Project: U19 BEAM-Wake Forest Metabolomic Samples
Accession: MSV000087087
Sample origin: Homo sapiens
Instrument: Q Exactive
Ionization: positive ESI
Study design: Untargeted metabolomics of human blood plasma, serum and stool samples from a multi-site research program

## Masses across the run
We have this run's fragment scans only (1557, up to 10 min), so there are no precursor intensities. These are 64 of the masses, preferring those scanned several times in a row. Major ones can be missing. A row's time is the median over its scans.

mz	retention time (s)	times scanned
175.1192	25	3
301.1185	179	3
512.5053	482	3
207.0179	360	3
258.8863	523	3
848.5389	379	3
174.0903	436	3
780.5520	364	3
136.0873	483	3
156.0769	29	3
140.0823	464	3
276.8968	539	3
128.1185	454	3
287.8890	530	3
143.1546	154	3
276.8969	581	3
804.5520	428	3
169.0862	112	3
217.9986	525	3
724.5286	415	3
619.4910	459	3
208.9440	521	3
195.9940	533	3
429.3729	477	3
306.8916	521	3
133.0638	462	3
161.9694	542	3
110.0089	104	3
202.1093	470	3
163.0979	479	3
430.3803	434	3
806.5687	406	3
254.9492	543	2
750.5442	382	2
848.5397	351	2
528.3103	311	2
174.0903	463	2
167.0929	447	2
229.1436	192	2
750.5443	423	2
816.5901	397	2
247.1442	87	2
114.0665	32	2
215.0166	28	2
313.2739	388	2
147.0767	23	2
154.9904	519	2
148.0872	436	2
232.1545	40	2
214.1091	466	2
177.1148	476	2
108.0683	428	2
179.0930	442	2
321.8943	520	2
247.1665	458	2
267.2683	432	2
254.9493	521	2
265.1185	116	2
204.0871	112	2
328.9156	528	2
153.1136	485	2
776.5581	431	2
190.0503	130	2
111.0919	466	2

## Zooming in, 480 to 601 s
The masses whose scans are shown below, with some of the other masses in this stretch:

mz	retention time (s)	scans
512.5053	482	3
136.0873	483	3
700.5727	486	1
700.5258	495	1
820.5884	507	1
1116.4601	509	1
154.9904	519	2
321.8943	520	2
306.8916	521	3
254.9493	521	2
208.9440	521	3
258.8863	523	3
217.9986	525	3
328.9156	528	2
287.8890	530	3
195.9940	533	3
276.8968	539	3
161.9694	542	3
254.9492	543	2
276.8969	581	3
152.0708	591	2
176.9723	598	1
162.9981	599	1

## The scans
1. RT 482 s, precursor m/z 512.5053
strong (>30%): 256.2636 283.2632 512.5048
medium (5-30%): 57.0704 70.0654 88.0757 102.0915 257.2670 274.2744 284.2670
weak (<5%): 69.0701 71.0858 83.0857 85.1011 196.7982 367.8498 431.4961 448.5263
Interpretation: The ion is C32H66NO3+.
Peaks:
- m/z 512.5048 C32H66NO3+ (precursor)
- m/z 283.2632 C18H35O2+
- m/z 274.2744 C16H36NO2+
- m/z 256.2636 C16H34NO+
- m/z 102.0915 C5H12NO+
- m/z 88.0757 C4H10NO+
- m/z 71.0858 C5H11+
- m/z 70.0654 C4H8N+
- m/z 57.0704 C4H9+

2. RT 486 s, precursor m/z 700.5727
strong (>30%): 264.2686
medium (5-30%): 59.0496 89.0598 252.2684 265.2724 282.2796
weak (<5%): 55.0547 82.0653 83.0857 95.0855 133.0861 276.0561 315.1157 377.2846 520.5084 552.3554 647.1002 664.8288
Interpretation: Level 3: HexCer 18:1;O2/16:0 | C40H77NO8 | [M+H]+.
Peaks:
- m/z 282.2796 C18H36NO+
- m/z 264.2686 C18H34N+
- m/z 252.2684 C17H34N+
- m/z 82.0653 C5H8N+
- m/z 59.0496 C3H7O+

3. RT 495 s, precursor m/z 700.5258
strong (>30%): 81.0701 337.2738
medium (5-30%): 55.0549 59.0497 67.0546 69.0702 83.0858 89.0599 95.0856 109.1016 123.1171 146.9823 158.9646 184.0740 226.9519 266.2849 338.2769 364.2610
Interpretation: The ion is C39H75NO7P+. Likely class: Glycerophospholipids.
Peaks:
- m/z 364.2610 C18H39NO4P+
- m/z 337.2738 C21H37O3+
- m/z 266.2849 C18H36N+
- m/z 184.0740 C5H15NO4P+
- m/z 123.1171 C9H15+
- m/z 109.1016 C8H13+
- m/z 95.0856 C7H11+
- m/z 83.0858 C6H11+
- m/z 81.0701 C6H9+
- m/z 69.0702 C5H9+
- m/z 67.0546 C5H7+
- m/z 59.0497 C3H7O+
- m/z 55.0549 C4H7+

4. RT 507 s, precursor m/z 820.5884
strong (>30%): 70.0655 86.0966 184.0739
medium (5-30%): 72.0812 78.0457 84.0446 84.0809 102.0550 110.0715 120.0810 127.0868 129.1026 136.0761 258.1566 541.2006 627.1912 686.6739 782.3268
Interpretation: The ion is best explained as C47H83NO8P+.
Peaks:
- m/z 184.0739 C5H15NO4P+
- m/z 136.0761 C8H10NO+
- m/z 120.0810 C8H10N+
- m/z 102.0550 C4H8NO2+
- m/z 86.0966 C5H12N+
- m/z 84.0809 C5H10N+
- m/z 84.0446 C4H6NO+
- m/z 72.0812 C4H10N+
- m/z 70.0655 C4H8N+

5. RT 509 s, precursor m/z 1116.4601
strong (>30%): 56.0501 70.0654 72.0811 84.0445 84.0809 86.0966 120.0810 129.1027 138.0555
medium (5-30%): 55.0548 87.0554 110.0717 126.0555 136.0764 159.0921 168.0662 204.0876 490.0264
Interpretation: Fragments with one fitting formula: 168.0662 C8H10NO3+, 159.0921 C10H11N2+, 138.0555 C7H8NO2+, 129.1027 C6H13N2O+, 126.0555 C6H8NO2+, 120.0810 C8H10N+, 110.0717 C5H8N3+, 87.0554 C3H7N2O+, 86.0966 C5H12N+, 84.0809 C5H10N+, 84.0445 C4H6NO+, 72.0811 C4H10N+, 70.0654 C4H8N+, 55.0548 C4H7+. Possible markers: 159.0921 (tryptophan immonium), 120.0810 (phenylalanine immonium), 110.0717 (histidine immonium).

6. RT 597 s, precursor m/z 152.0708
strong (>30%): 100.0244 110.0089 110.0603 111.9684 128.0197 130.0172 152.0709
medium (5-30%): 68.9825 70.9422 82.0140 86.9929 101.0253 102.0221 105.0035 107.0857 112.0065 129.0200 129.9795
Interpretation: Ion C8H10NO2+, likely [M+H]+ of C8H9NO2; structure open. Much of the strong signal is not assigned to this ion.

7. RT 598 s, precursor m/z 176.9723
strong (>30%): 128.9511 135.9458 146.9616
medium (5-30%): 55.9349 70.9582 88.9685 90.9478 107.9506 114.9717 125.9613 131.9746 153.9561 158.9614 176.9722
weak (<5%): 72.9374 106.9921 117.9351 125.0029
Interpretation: Reads as inorganic or metal-containing ion.

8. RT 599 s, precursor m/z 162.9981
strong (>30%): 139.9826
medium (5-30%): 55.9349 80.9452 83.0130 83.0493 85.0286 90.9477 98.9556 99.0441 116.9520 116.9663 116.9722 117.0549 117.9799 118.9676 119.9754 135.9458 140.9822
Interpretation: Reads as inorganic or metal-containing ion.

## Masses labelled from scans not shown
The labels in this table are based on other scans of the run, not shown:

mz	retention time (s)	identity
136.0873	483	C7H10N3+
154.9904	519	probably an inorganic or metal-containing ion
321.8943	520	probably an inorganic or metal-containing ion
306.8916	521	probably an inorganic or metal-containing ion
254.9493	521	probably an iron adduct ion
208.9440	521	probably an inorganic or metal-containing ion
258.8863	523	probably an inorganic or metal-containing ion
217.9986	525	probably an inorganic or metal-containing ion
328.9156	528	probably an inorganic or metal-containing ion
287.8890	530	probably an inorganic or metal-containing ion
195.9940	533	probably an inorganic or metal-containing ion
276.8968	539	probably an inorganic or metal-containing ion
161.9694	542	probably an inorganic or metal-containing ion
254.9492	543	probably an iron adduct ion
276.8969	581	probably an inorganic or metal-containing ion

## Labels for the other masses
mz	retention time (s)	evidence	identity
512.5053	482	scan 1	C32H66NO3+
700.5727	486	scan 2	HexCer 18:1;O2/16:0, C40H77NO8 [M+H]+
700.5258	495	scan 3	C39H75NO7P+
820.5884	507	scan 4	C47H83NO8P+
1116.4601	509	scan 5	unknown
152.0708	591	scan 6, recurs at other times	probably C8H9NO2 [M+H]+ (the spectrum may be mixed) (perhaps background, or a peak's tail)
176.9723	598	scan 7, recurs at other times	probably an inorganic or metal-containing ion (perhaps background, or a peak's tail)
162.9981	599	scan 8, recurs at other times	probably an inorganic or metal-containing ion (perhaps background, or a peak's tail)